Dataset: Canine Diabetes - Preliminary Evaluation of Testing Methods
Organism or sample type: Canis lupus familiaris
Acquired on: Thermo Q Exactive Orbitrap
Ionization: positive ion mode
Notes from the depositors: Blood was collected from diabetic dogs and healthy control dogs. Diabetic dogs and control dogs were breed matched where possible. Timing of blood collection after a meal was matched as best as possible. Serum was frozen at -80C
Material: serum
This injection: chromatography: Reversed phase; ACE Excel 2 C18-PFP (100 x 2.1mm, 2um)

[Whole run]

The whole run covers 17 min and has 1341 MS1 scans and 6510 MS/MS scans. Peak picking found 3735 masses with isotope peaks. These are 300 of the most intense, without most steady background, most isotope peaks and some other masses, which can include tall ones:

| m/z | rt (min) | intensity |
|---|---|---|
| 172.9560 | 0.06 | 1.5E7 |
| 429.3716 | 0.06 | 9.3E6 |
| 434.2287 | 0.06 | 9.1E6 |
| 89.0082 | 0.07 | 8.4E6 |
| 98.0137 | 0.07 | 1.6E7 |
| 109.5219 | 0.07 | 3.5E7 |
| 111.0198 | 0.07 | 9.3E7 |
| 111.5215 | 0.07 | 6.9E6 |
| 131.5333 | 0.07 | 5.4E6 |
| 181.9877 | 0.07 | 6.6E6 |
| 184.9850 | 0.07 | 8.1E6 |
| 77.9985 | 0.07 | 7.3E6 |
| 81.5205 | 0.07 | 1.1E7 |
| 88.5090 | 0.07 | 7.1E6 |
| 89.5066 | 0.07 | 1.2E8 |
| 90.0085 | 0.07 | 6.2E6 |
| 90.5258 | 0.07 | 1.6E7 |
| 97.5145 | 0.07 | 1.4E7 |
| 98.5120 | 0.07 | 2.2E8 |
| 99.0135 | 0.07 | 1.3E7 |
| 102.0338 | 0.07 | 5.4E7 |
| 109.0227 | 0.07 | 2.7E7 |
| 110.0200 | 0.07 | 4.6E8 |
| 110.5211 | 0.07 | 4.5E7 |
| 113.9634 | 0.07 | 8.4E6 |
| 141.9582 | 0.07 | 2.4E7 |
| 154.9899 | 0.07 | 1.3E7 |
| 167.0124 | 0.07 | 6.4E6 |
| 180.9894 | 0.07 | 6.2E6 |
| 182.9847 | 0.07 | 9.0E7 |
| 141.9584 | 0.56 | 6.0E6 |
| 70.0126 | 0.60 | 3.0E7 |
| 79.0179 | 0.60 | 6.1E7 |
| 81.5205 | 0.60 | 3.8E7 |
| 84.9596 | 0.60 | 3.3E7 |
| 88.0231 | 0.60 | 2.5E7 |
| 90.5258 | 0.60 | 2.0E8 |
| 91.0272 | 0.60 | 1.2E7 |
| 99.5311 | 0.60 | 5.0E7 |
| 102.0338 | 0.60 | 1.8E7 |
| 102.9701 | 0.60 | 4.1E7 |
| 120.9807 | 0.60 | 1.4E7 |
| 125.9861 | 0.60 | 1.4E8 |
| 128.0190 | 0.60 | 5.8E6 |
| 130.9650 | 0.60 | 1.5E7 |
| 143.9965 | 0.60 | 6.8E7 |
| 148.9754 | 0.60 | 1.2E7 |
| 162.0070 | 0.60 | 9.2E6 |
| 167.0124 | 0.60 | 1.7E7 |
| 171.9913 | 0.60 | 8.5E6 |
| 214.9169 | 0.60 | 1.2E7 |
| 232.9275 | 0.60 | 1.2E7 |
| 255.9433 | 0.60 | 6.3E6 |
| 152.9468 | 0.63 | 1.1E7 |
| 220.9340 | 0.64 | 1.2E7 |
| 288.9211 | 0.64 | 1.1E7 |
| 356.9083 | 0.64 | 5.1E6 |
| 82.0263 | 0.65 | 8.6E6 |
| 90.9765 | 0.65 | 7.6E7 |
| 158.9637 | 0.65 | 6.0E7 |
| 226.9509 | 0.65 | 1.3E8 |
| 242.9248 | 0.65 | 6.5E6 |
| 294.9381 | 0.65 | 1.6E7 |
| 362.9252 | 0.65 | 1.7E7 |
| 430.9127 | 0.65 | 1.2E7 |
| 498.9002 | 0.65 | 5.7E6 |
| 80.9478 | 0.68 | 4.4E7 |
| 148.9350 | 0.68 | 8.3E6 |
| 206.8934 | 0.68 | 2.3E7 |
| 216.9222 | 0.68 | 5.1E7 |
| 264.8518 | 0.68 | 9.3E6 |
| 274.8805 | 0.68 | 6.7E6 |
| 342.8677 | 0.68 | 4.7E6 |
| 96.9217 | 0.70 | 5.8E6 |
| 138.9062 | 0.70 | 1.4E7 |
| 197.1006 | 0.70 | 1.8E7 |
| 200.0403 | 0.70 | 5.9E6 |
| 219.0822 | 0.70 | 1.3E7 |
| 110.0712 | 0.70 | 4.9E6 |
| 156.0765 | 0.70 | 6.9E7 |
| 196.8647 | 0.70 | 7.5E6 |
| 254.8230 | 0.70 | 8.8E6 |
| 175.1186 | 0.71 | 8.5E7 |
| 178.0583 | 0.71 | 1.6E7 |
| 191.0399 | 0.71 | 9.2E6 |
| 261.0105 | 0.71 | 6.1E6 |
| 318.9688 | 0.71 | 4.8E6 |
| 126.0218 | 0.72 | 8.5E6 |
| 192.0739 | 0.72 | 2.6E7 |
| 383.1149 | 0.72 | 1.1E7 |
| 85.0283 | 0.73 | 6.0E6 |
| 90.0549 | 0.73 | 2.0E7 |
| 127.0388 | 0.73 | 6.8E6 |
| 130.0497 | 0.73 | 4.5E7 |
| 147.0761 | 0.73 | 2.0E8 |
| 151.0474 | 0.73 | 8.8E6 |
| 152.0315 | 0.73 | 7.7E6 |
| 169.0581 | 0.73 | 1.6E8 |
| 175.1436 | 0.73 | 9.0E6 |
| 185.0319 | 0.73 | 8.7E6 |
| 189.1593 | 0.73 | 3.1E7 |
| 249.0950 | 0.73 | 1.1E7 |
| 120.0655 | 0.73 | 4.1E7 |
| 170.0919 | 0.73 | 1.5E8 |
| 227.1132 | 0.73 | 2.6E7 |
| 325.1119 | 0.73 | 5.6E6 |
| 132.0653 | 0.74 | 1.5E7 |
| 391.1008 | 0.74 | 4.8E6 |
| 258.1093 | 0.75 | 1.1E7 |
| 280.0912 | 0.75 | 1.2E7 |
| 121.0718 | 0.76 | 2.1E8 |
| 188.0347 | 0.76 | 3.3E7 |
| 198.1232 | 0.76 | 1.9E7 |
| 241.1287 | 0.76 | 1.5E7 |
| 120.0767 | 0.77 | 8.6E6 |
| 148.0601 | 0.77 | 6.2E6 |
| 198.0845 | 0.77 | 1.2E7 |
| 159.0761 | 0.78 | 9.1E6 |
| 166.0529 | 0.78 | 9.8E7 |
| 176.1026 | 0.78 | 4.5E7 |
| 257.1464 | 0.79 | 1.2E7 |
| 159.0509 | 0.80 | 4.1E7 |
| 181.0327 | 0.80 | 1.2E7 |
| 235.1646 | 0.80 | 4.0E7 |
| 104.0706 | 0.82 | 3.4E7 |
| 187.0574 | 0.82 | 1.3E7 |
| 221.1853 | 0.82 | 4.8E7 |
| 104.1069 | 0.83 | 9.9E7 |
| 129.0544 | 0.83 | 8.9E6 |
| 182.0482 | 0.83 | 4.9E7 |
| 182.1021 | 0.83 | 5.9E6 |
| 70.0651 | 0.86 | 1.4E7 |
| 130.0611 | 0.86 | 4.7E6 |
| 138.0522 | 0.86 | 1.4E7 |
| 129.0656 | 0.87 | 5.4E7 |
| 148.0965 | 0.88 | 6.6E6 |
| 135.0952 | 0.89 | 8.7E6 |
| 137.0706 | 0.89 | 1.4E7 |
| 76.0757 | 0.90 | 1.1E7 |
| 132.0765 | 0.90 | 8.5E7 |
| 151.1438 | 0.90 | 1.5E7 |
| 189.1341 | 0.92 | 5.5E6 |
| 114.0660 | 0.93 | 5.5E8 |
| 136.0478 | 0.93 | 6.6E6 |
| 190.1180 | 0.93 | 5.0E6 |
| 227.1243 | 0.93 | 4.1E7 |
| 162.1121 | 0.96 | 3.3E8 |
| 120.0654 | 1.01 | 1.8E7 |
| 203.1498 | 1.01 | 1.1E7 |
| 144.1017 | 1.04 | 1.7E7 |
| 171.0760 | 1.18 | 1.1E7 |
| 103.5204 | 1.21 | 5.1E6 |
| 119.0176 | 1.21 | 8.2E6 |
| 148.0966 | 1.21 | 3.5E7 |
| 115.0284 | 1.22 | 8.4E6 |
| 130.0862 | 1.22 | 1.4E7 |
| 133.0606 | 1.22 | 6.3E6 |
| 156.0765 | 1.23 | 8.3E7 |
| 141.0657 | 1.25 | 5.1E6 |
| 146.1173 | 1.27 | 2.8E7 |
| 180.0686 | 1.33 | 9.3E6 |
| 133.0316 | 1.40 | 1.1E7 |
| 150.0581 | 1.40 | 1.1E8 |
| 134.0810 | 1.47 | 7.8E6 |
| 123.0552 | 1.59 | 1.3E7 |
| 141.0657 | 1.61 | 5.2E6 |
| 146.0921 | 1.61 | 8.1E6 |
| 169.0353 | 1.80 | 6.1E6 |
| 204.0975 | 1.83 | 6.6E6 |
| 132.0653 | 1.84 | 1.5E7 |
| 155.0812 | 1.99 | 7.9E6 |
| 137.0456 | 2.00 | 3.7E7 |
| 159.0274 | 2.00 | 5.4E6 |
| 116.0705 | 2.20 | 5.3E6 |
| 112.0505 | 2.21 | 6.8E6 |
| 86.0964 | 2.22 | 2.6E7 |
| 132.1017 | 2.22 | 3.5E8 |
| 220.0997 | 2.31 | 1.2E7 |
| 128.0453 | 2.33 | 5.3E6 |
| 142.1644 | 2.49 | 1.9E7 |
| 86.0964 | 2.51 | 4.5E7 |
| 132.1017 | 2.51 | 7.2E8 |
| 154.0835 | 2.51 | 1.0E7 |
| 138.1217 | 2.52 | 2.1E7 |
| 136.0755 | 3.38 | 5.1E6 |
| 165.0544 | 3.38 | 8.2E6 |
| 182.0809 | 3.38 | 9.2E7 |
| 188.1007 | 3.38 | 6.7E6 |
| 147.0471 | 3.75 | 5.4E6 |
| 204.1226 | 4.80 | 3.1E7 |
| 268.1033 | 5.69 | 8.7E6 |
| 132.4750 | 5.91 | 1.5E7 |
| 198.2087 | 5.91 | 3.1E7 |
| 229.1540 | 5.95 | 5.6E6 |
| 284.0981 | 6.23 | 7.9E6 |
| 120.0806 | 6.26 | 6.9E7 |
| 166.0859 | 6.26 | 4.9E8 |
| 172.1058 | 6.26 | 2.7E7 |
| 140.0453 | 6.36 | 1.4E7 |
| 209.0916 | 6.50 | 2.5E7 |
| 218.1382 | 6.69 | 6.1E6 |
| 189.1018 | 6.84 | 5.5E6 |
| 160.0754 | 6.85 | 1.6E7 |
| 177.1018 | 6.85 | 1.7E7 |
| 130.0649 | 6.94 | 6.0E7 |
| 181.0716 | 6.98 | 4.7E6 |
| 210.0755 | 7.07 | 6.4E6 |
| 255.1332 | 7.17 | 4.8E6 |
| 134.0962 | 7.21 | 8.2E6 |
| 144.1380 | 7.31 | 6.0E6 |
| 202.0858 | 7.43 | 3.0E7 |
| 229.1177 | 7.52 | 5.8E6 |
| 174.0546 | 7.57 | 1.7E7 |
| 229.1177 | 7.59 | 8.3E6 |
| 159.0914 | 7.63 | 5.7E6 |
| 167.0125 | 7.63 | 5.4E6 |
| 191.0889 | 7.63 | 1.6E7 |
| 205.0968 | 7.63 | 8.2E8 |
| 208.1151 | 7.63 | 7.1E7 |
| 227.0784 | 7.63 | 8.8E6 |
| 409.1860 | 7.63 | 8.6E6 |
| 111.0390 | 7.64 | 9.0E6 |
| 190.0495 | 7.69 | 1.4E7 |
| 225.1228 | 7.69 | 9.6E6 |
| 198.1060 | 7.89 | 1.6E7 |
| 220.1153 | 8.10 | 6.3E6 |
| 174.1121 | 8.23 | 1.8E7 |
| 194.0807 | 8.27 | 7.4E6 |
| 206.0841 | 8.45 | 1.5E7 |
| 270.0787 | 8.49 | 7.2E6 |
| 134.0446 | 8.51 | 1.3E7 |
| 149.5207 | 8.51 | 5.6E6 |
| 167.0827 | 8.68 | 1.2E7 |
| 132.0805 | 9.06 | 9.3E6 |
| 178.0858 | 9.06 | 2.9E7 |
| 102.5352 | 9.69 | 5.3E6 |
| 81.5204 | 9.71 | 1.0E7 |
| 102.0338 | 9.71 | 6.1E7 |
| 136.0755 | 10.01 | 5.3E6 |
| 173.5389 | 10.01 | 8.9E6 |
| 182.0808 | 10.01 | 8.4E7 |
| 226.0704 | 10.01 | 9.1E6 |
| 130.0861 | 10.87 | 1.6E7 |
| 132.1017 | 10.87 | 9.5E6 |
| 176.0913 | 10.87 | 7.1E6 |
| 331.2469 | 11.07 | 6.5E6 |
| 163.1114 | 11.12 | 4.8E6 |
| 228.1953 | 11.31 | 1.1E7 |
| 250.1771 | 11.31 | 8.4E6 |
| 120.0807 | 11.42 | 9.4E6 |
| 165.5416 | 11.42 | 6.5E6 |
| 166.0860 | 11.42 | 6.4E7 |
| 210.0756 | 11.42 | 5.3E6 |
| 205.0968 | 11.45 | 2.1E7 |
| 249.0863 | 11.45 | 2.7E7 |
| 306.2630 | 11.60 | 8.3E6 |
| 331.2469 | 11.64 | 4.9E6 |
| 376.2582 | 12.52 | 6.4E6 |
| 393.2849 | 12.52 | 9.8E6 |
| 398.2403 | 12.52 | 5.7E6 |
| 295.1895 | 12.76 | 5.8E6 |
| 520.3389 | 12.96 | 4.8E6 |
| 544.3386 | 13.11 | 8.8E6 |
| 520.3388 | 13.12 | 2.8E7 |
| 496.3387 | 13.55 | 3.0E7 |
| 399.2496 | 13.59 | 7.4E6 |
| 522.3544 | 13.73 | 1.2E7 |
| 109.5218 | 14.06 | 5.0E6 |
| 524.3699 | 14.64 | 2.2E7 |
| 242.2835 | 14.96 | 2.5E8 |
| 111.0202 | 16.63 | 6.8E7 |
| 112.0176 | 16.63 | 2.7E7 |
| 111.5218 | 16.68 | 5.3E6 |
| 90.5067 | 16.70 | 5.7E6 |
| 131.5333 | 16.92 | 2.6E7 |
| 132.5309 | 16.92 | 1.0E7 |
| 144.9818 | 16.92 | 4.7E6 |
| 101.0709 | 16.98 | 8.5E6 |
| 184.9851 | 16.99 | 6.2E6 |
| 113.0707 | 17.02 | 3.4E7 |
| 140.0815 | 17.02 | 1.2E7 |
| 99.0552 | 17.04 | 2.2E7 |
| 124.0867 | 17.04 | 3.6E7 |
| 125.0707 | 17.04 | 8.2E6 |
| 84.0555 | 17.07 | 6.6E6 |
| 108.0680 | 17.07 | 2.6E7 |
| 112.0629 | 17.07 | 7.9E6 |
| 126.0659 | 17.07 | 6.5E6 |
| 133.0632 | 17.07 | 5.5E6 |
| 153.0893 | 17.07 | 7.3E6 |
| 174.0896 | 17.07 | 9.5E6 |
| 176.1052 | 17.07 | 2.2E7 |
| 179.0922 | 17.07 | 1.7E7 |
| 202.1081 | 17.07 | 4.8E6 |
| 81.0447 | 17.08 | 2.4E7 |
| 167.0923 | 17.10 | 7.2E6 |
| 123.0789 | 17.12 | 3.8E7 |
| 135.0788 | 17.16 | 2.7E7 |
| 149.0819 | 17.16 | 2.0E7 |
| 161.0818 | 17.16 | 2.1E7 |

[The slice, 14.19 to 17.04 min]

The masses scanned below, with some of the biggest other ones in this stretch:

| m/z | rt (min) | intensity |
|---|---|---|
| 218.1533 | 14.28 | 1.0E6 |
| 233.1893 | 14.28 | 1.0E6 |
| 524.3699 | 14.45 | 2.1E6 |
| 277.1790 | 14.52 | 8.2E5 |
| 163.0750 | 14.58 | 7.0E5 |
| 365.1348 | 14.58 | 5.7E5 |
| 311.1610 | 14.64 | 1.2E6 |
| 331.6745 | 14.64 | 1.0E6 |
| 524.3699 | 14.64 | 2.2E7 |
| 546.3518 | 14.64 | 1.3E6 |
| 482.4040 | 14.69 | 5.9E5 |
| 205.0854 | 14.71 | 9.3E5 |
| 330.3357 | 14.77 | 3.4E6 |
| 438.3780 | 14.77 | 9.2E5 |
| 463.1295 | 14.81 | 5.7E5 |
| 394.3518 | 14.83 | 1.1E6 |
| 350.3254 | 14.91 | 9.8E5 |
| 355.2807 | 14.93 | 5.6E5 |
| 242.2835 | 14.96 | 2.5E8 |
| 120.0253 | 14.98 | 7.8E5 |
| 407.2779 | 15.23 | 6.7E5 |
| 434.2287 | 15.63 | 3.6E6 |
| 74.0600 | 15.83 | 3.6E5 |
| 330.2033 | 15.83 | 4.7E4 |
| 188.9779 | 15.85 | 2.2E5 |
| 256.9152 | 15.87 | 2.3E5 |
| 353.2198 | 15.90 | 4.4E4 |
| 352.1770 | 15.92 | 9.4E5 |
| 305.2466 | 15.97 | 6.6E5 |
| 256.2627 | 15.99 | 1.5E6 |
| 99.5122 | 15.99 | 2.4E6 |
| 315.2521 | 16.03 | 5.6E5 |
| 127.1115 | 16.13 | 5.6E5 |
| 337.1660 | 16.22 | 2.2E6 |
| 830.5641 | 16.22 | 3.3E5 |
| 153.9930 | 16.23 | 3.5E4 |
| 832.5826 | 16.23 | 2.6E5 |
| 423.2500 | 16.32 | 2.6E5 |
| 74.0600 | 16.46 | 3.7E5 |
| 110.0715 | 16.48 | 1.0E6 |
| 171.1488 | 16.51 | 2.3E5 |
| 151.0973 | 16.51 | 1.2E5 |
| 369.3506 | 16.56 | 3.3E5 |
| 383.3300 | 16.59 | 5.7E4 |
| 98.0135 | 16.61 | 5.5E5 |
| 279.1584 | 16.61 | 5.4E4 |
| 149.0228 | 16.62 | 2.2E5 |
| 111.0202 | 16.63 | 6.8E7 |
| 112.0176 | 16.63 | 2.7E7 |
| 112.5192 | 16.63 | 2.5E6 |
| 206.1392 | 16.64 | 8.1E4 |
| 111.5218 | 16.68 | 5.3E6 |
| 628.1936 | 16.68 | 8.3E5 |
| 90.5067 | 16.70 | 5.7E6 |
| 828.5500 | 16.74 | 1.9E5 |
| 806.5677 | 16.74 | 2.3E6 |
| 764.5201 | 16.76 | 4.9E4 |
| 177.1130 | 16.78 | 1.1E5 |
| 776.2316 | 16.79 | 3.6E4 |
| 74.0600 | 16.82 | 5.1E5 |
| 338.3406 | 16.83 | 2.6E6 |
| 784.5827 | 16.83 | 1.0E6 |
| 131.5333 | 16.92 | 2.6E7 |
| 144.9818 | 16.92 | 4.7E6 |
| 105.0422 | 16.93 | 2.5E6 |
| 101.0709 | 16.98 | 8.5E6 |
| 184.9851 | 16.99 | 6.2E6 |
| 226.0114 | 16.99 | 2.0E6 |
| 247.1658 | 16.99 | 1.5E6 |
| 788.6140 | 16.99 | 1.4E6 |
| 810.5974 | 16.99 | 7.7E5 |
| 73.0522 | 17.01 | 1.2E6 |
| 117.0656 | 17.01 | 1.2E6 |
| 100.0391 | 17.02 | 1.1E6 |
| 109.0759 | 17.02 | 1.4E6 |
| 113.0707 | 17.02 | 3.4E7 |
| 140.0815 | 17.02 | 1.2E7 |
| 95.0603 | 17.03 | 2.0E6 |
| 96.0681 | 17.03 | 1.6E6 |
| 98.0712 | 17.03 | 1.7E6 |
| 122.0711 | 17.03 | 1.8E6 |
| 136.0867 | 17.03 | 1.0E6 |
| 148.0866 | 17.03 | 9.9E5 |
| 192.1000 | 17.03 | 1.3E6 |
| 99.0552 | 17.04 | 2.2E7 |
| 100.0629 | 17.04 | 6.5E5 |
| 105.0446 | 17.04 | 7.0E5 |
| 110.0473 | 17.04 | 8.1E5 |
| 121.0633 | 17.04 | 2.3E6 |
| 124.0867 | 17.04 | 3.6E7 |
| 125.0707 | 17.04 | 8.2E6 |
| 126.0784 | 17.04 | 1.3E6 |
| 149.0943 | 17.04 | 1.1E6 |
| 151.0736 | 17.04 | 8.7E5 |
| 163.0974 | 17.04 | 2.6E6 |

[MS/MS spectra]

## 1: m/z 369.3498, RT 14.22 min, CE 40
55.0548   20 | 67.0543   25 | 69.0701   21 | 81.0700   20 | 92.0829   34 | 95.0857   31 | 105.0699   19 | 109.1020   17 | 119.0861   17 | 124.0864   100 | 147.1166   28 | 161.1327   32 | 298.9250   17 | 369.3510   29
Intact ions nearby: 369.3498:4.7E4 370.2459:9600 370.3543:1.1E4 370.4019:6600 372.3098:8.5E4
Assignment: Composition C27H45+; not identified further. Likely class: Steroids and steroid derivatives. This scan alone may not settle the call.
Fragment ions: 55.0548 C4H7+ | 67.0543 C5H7+ | 69.0701 C5H9+ | 81.0700 C6H9+ | 95.0857 C7H11+ | 105.0699 C8H9+ | 109.1020 C8H13+ | 119.0861 C9H11+ | 147.1166 C11H15+ | 161.1327 C12H17+ | 369.3510 precursor
Ranked candidates: Cholestan-3-One, CC(C)CCCC(C)C1CCC2C3CCC4CC(=O)CCC4(C)C3CCC12C as [M+H-H2O]+: 0.16 | 5-beta-cholestan-3-beta,6-beta-diol, CC(C)CCCC(C)C1CCC2C3CC(O)C4CC(O)CCC4(C)C3CCC12C as [M+H-2H2O]+: 0.06 | 5beta-cholestane-3alpha,7alpha-diol, CC(C)CCCC(C)C1CCC2C3C(O)CC4CC(O)CCC4(C)C3CCC12C as [M+H-2H2O]+: 0.06 | 5alpha-Hydroxycholesterol, CC(C)CCCC(C)C1CCC2C3CCC4(O)CC(O)CCC4(C)C3CCC12C as [M+H-2H2O]+: 0.05 | CC(C)CCCC(C)C1CCC2C3CCC4CC(O)CC(O)C4(C)C3CCC12C as [M+H-2H2O]+: 0.05 | other: 0.62

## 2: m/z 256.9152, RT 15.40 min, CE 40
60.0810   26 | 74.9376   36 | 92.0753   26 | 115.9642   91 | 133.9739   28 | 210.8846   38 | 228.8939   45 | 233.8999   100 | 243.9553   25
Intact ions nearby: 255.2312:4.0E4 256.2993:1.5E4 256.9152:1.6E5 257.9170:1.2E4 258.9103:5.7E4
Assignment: Reads as inorganic or metal-containing ion.

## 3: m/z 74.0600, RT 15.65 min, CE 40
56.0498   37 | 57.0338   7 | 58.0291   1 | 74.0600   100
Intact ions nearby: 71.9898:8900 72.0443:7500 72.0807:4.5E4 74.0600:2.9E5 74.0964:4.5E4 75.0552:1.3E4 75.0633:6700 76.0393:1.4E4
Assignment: C3H8NO+; most likely C3H7NO as [M+H]+. No structure assigned.
Fragment ions: 56.0498 C3H6N+ loss of H2O | 57.0338 C3H5O+ loss of NH3 | 74.0600 precursor
Ranked candidates for C3H7NO [M+H]+: Aminoacetone, CC(=O)CN: 0.27 | Acetone oxime, CC(C)=NO: 0.06 | N-Methylacetamide, CNC(C)=O: 0.03 | 3-Aminopropanal, NCCC=O: 0.03 | other: 0.61

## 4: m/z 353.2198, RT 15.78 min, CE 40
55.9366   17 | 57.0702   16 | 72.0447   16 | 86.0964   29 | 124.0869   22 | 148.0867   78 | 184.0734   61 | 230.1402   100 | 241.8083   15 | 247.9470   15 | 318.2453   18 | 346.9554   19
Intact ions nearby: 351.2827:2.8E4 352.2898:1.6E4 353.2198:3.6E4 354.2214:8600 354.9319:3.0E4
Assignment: No formula scored well. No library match.

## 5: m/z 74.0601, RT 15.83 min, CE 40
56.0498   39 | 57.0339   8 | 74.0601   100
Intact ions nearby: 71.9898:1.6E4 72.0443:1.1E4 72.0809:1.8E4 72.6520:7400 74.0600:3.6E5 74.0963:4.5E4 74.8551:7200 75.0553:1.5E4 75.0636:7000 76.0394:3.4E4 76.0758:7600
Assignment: [M+H]+ of C3H7NO; best candidate, uncertain: Aminoacetone, CC(=O)CN.
Fragment ions: 56.0498 C3H6N+ loss of H2O | 57.0339 C3H5O+ loss of NH3 | 74.0601 precursor
Ranked candidates for C3H7NO [M+H]+: Aminoacetone, CC(=O)CN: 0.52 | other: 0.48

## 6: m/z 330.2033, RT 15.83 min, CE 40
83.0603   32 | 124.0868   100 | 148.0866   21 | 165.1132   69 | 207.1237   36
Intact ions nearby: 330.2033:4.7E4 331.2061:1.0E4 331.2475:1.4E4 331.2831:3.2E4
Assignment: No formula scored well. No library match.

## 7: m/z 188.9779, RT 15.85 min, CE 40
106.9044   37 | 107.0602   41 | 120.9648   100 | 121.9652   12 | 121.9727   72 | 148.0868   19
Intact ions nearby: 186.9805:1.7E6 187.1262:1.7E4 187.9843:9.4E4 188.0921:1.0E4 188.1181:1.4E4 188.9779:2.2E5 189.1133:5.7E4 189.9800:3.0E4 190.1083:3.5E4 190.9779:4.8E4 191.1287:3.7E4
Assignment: Reads as inorganic or metal-containing ion.

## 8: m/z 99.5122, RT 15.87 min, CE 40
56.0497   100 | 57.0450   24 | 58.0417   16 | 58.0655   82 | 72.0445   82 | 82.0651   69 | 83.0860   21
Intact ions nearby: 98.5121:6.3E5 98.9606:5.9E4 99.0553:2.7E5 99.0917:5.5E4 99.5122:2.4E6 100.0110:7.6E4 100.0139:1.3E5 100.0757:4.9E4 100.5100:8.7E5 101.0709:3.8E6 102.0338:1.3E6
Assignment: No formula scored well. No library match.

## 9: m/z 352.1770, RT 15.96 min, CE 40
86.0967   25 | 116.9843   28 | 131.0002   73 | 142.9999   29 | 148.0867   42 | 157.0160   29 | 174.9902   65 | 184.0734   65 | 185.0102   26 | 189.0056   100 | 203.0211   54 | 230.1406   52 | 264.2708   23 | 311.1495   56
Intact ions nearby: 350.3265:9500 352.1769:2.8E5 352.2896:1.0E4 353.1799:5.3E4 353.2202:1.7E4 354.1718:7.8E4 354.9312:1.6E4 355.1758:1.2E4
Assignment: No formula scored well. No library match.

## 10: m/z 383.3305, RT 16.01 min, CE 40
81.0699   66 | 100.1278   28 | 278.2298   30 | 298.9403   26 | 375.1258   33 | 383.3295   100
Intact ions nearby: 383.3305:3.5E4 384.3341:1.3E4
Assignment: Tentative composition C27H43O+. This scan alone may not settle the call.

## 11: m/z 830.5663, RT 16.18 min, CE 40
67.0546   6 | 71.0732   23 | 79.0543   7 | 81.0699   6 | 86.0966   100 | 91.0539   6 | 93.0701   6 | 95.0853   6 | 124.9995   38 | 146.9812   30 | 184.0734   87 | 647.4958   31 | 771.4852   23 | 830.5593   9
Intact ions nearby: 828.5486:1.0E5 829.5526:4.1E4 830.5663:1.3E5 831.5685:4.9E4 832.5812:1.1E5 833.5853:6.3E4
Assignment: C46H82NNaO8P+; most likely C46H82NO8P as [M+Na]+. No structure assigned. Likely class: Glycerophospholipids.
Fragment ions: 67.0546 C5H7+ | 79.0543 C6H7+ | 81.0699 C6H9+ | 86.0966 C5H12N+ | 91.0539 C7H7+ | 93.0701 C7H9+ | 95.0853 C7H11+ | 146.9812 C2H5NaO4P+ | 830.5593 precursor

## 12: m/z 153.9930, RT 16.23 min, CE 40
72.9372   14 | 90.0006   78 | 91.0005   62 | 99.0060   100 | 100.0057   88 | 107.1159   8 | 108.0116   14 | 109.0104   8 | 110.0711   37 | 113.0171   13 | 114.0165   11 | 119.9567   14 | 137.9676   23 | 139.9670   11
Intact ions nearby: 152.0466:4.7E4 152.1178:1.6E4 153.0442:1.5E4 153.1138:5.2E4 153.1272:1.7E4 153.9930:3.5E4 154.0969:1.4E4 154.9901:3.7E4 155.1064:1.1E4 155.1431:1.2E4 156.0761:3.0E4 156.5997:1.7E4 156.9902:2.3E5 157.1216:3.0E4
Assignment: No formula scored well. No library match.

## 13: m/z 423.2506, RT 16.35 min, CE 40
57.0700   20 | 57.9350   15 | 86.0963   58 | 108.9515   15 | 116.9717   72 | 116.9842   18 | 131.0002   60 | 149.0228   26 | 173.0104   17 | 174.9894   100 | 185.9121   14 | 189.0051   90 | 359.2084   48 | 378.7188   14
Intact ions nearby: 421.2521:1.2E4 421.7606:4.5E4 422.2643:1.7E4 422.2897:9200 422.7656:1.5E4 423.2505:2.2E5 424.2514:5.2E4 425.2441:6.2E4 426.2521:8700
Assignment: No formula scored well. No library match.

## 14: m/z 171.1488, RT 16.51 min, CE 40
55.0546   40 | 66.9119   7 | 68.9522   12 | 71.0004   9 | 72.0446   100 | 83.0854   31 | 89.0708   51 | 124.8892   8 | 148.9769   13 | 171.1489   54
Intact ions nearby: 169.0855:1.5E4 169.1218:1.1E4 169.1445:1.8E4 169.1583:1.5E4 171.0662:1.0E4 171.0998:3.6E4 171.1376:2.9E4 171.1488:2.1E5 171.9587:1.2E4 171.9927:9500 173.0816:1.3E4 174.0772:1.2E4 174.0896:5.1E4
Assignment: C9H19N2O+; most likely C9H18N2O as [M+H]+. No structure assigned.
Fragment ions: 55.0546 C4H7+ | 72.0446 C3H6NO+ loss of C6H13N | 83.0854 C6H11+ loss of C3H8N2O | 89.0708 C3H9N2O+ loss of C6H10 | 171.1489 precursor
Ranked candidates for C9H18N2O [M+H]+: 3-Cyclohexyl-1,1-dimethylurea, CN(C)C(=O)NC1CCCCC1: 0.27 | other: 0.73

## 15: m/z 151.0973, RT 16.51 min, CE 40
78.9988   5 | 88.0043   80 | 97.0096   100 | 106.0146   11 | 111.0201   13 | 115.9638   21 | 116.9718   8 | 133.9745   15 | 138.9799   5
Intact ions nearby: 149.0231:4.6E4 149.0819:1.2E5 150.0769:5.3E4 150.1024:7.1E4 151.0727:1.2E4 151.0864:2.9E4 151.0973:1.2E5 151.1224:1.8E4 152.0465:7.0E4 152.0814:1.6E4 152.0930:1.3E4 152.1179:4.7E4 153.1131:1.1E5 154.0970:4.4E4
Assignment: Tentative composition C7H11N4+. Another ion of the same compound would help confirm this. Much of the strong signal is not assigned to this ion.

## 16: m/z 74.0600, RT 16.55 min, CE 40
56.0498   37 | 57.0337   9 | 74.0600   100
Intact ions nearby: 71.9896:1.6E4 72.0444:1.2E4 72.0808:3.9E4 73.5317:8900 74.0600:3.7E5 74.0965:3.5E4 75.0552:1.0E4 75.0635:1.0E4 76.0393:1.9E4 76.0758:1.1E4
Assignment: Composition C3H8NO+; not identified further.
Fragment ions: 56.0498 C3H6N+ loss of H2O | 57.0337 C3H5O+ loss of NH3 | 74.0600 precursor
Ranked candidates for C3H7NO [M+H]+: N-Methylacetamide, CNC(C)=O: 0.14 | Propanamide, CCC(N)=O: 0.12 | Aminoacetone, CC(=O)CN: 0.11 | 2-aminoprop-2-en-1-ol, C=C(N)CO: 0.10 | Acetone oxime, CC(C)=NO: 0.06 | other: 0.47

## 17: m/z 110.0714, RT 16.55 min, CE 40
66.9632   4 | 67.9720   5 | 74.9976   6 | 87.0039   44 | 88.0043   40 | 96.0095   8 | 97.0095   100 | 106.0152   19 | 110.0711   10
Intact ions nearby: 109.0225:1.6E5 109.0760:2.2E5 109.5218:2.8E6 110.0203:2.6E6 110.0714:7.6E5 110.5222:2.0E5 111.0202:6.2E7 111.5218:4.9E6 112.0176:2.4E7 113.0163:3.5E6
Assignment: Composition C5H8N3+; not identified further. May be an in-source fragment. Much of the strong signal is not assigned to this ion. The spectrum may be mixed.

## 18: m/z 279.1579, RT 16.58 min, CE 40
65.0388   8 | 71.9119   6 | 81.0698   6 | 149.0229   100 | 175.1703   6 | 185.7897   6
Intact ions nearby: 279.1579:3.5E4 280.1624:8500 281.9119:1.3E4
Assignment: C16H23O4+; most likely C16H22O4 as [M+H]+. No structure assigned. Likely class: Benzene and substituted derivatives.
Fragment ions: 65.0388 C5H5+ | 81.0698 C6H9+ | 149.0229 C8H5O3+

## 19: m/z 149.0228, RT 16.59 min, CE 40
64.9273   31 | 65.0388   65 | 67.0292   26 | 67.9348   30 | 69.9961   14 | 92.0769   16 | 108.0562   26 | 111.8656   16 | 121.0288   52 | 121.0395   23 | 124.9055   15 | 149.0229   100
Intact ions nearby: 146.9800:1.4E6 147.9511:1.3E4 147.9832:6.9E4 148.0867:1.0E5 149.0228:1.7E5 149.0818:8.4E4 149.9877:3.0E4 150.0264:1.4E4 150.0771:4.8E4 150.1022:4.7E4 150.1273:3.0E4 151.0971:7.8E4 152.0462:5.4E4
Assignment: Composition C8H5O3+; not identified further.

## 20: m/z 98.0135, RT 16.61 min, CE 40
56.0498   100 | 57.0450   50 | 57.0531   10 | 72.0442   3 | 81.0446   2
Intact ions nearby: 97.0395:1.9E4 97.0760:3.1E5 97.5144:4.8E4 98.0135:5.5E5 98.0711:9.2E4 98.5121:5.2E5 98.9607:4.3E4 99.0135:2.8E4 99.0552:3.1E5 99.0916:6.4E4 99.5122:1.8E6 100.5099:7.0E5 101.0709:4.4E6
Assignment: No formula scored well. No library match. The spectrum may be mixed.

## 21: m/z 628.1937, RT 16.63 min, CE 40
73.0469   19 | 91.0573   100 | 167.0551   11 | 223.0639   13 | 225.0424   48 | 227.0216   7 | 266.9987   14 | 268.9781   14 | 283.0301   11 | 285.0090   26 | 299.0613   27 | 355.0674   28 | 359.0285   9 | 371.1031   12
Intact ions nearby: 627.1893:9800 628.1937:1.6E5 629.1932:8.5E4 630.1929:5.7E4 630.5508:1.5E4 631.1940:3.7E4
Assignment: Reads as siloxane background ion.

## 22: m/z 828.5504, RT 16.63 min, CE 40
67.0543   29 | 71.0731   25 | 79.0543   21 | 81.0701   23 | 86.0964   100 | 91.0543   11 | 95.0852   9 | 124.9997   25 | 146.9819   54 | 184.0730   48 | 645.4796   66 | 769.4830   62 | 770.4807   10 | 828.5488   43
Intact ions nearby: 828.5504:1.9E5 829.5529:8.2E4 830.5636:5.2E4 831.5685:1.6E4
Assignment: C46H80NNaO8P+; most likely C46H80NO8P as [M+Na]+. No structure assigned. Likely class: Glycerophospholipids.
Fragment ions: 67.0543 C5H7+ | 79.0543 C6H7+ | 81.0701 C6H9+ | 86.0964 C5H12N+ | 91.0543 C7H7+ | 95.0852 C7H11+ | 146.9819 C2H5NaO4P+ | 828.5488 precursor

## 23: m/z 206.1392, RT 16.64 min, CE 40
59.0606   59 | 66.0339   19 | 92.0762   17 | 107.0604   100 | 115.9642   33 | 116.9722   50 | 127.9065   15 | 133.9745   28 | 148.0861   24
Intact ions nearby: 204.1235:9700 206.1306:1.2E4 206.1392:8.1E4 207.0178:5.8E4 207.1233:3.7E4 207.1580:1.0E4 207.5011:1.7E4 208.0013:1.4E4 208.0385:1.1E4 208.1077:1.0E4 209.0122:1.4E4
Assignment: Tentative composition C10H16N5+. This scan alone may not settle the call.
Fragment ions: 59.0606 C2H7N2+ | 66.0339 C4H4N+ | 107.0604 C6H7N2+ loss of C4H9N3 | 148.0861 C8H10N3+ loss of C2H6N2

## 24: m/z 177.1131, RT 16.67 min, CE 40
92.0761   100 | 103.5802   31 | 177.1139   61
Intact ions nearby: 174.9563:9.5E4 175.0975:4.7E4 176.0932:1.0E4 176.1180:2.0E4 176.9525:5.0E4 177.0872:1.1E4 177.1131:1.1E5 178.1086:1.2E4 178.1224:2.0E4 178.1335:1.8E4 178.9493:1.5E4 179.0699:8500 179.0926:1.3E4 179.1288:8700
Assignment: Tentative composition C9H13N4+. Another ion of the same compound would help confirm this. Much of the strong signal is not assigned to this ion.

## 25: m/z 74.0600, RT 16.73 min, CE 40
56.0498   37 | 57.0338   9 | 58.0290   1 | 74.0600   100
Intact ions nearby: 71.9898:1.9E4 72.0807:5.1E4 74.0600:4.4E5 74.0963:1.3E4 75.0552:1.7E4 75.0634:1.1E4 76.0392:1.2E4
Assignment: [M+H]+ of C3H7NO; best candidate, uncertain: Aminoacetone, CC(=O)CN.
Fragment ions: 56.0498 C3H6N+ loss of H2O | 57.0338 C3H5O+ loss of NH3 | 74.0600 precursor
Ranked candidates for C3H7NO [M+H]+: Aminoacetone, CC(=O)CN: 0.52 | other: 0.48

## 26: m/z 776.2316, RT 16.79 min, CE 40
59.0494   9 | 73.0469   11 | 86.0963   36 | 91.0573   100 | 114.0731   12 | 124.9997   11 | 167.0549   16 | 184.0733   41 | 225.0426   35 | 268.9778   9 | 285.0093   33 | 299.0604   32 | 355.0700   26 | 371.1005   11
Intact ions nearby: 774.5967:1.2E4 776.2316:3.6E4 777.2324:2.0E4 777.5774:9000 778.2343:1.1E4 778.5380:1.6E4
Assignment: Reads as siloxane background ion.

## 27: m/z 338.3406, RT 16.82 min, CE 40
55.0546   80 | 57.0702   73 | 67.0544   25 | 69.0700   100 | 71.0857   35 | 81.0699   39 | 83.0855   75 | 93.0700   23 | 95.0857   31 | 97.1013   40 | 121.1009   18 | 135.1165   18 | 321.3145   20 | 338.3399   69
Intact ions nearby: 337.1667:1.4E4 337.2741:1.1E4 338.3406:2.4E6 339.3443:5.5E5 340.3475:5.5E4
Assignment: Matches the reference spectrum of FA 22:1 amide: C22H43NO, ion [M+H]+. Double-bond position and branching are not determined.
Fragment ions: 55.0546 C4H7+ | 57.0702 C4H9+ | 67.0544 C5H7+ | 69.0700 C5H9+ | 71.0857 C5H11+ | 81.0699 C6H9+ | 83.0855 C6H11+ | 93.0700 C7H9+ | 95.0857 C7H11+ | 97.1013 C7H13+ | 121.1009 C9H13+ | 135.1165 C10H15+ | 321.3145 C22H41O+ loss of NH3 | 338.3399 precursor

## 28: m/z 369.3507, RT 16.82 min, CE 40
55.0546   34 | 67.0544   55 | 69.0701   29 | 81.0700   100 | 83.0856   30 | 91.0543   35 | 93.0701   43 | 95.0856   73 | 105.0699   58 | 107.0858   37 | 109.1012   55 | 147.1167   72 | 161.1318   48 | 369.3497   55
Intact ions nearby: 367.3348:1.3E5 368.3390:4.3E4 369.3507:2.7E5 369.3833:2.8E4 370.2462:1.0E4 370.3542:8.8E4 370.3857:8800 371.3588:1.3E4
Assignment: Composition C27H45+; not identified further. Likely class: Steroids and steroid derivatives.
Fragment ions: 55.0546 C4H7+ | 67.0544 C5H7+ | 69.0701 C5H9+ | 81.0700 C6H9+ | 83.0856 C6H11+ | 91.0543 C7H7+ | 93.0701 C7H9+ | 95.0856 C7H11+ | 105.0699 C8H9+ | 107.0858 C8H11+ | 109.1012 C8H13+ | 147.1167 C11H15+ | 161.1318 C12H17+ | 369.3497 precursor

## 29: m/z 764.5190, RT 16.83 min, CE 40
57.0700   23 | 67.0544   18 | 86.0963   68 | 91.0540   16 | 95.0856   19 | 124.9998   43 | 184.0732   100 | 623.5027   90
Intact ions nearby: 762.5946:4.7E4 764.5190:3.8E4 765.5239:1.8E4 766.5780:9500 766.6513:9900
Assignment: Composition C43H75NO8P+; not identified further. Likely class: Glycerophospholipids.
Fragment ions: 57.0700 C4H9+ | 67.0544 C5H7+ | 86.0963 C5H12N+ | 91.0540 C7H7+ | 95.0856 C7H11+ | 124.9998 C2H6O4P+ | 184.0732 C5H15NO4P+ | 623.5027 C41H67O4+

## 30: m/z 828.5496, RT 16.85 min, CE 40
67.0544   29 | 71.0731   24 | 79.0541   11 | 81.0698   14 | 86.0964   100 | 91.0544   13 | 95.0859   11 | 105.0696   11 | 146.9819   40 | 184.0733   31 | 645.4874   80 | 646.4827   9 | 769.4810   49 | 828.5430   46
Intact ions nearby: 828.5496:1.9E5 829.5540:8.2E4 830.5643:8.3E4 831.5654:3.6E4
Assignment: C46H80NNaO8P+; most likely C46H80NO8P as [M+Na]+. No structure assigned. Likely class: Glycerophospholipids.
Fragment ions: 67.0544 C5H7+ | 79.0541 C6H7+ | 81.0698 C6H9+ | 86.0964 C5H12N+ | 91.0544 C7H7+ | 95.0859 C7H11+ | 105.0696 C8H9+ | 146.9819 C2H5NaO4P+ | 828.5430 precursor

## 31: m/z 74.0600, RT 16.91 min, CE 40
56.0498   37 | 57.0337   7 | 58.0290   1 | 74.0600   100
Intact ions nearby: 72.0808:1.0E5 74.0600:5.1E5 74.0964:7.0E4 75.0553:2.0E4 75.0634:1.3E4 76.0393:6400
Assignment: [M+H]+ of C3H7NO; best candidate, uncertain: Aminoacetone, CC(=O)CN.
Fragment ions: 56.0498 C3H6N+ loss of H2O | 57.0337 C3H5O+ loss of NH3 | 74.0600 precursor
Ranked candidates for C3H7NO [M+H]+: Aminoacetone, CC(=O)CN: 0.52 | other: 0.48

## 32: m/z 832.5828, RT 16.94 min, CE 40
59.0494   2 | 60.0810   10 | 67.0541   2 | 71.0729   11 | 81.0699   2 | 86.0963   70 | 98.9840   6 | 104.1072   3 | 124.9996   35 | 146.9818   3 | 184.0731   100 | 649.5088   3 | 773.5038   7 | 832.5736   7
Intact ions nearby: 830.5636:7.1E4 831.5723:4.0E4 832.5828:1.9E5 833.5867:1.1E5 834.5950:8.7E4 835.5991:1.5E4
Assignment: Composition C46H84NNaO8P+; not identified further. Likely class: Glycerophospholipids. Another ion of the same compound would help confirm this.
Fragment ions: 60.0810 C3H10N+ | 86.0963 C5H12N+ | 832.5736 precursor

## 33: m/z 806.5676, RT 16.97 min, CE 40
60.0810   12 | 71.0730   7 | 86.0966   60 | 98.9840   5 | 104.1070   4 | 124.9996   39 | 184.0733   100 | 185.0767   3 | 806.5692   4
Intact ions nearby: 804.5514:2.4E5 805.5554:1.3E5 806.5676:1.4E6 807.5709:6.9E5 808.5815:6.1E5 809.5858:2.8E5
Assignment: Fragments are those of a phosphatidylcholine. Mass fits PC 38:6, C46H80NO8P, as [M+H]+.
Fragment ions: 60.0810 C3H10N+ | 86.0966 C5H12N+ | 98.9840 H4O4P+ | 124.9996 C2H6O4P+ | 184.0733 C5H15NO4P+ | 806.5692 precursor

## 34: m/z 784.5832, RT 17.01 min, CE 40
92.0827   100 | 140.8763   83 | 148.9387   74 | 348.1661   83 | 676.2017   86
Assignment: Tentative composition C44H83NO8P+. Much of the strong signal is not assigned to this ion.

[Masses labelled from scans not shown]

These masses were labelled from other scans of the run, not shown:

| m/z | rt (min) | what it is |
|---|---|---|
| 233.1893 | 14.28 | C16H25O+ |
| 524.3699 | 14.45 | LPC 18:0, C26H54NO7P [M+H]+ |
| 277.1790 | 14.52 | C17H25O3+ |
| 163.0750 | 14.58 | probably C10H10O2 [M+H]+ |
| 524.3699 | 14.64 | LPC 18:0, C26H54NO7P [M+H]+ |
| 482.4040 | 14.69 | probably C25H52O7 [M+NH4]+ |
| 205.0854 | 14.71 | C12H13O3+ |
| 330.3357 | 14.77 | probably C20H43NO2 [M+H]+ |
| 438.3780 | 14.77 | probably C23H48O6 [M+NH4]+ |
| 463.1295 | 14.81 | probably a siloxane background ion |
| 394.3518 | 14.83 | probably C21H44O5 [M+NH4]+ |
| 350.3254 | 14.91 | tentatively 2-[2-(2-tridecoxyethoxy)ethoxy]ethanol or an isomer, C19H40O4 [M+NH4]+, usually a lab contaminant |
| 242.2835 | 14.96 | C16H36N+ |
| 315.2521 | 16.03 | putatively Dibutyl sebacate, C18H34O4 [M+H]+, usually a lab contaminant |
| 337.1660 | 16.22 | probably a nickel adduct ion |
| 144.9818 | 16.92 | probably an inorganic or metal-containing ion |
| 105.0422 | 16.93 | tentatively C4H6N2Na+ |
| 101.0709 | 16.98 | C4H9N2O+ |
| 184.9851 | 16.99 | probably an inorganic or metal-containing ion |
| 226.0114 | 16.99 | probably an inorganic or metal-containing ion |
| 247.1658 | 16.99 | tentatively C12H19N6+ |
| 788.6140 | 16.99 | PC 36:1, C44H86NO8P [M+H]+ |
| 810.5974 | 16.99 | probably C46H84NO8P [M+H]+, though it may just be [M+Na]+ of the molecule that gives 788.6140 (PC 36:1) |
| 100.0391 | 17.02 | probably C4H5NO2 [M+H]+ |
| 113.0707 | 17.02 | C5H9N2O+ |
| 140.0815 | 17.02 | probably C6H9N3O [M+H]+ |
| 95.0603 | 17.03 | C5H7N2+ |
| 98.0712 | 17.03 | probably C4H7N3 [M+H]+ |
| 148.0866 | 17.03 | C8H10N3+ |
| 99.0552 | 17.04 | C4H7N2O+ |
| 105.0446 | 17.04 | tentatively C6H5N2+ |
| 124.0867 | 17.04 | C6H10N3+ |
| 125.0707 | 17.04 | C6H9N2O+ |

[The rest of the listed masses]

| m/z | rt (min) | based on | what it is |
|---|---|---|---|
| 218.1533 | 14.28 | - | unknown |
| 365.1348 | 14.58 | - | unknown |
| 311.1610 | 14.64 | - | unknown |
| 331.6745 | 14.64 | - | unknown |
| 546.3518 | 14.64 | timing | probably [M+Na]+ of the molecule that gives 524.3699 (LPC 18:0) |
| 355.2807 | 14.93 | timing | probably [M+Na]+ of the molecule that gives 350.3254 (tentatively 2-[2-(2-tridecoxyethoxy)ethoxy]ethanol or an isomer), usually a lab contaminant |
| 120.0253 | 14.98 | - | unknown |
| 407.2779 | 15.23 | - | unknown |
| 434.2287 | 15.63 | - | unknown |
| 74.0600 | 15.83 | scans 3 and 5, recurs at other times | tentatively Aminoacetone, C3H7NO [M+H]+ (perhaps background, or a peak's tail) |
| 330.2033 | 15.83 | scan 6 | unknown |
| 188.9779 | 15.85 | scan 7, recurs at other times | probably an inorganic or metal-containing ion (perhaps background, or a peak's tail) |
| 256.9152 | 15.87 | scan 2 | probably an inorganic or metal-containing ion |
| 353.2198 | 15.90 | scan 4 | unknown |
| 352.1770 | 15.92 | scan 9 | unknown |
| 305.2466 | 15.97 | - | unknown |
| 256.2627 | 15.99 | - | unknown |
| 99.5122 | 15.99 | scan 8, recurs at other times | unknown (perhaps background, or a peak's tail) |
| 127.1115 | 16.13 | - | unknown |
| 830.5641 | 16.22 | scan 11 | probably C46H82NO8P [M+Na]+ |
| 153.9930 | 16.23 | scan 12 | unknown |
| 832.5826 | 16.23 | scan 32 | probably C46H84NNaO8P+ |
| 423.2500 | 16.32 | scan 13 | unknown |
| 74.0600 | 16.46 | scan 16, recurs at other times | C3H8NO+ (perhaps background, or a peak's tail) |
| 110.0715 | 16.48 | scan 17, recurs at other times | probably C5H8N3+ (the spectrum may be mixed) (perhaps background, or a peak's tail) |
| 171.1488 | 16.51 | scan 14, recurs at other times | probably C9H18N2O [M+H]+ (perhaps background, or a peak's tail) |
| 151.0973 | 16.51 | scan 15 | tentatively C7H11N4+ (the spectrum may be mixed) |
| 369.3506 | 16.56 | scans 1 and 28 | probably C27H45+ |
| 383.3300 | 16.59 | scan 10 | tentatively C27H43O+ |
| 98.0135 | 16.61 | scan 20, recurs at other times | unknown (perhaps background, or a peak's tail) |
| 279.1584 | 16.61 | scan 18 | probably C16H22O4 [M+H]+ |
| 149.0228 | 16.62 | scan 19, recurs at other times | probably C8H5O3+ (perhaps background, or a peak's tail) |
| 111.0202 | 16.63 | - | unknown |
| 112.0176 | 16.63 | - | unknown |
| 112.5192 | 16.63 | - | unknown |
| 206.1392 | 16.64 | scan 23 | tentatively C10H16N5+ |
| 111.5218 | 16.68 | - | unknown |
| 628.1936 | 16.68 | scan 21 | probably a siloxane background ion |
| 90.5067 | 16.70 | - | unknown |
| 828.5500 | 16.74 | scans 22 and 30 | probably C46H80NO8P [M+Na]+ |
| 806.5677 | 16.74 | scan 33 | PC 38:6, C46H80NO8P [M+H]+ |
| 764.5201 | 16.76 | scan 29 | C43H75NO8P+ |
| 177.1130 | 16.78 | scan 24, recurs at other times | tentatively C9H13N4+ (the spectrum may be mixed) (perhaps background, or a peak's tail) |
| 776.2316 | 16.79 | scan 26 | probably a siloxane background ion |
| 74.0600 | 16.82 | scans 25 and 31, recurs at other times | tentatively Aminoacetone, C3H7NO [M+H]+ (perhaps background, or a peak's tail) |
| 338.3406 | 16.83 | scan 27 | putatively FA 22:1 amide, C22H43NO [M+H]+, usually a lab contaminant |
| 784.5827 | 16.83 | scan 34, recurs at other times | tentatively C44H83NO8P+ (the spectrum may be mixed) (perhaps background, or a peak's tail) |
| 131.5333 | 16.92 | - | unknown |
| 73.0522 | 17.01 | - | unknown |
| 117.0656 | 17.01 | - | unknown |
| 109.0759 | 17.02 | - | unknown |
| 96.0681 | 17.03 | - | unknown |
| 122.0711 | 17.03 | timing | probably [M+H-H2O]+ of the molecule that gives 140.0815 (C6H9N3O) |
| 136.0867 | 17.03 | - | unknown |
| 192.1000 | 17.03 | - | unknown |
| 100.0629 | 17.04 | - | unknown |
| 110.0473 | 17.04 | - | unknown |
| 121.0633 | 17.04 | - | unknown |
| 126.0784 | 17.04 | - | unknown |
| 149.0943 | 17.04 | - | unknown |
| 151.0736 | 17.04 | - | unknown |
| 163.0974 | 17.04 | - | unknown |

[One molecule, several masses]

- At 14.64 min, 2 masses probably come from one molecule, LPC 18:0 (C26H54NO7P): 524.3699 [M+H]+ and 546.3518 [M+Na]+.
- At 14.91 min, 2 masses probably come from one molecule, tentatively 2-[2-(2-tridecoxyethoxy)ethoxy]ethanol or an isomer (C19H40O4), usually a lab contaminant: 350.3254 [M+NH4]+ and 355.2807 [M+Na]+.
- At 17.02 min, 2 masses probably come from one molecule, C6H9N3O: 140.0815 [M+H]+ and 122.0711 [M+H-H2O]+.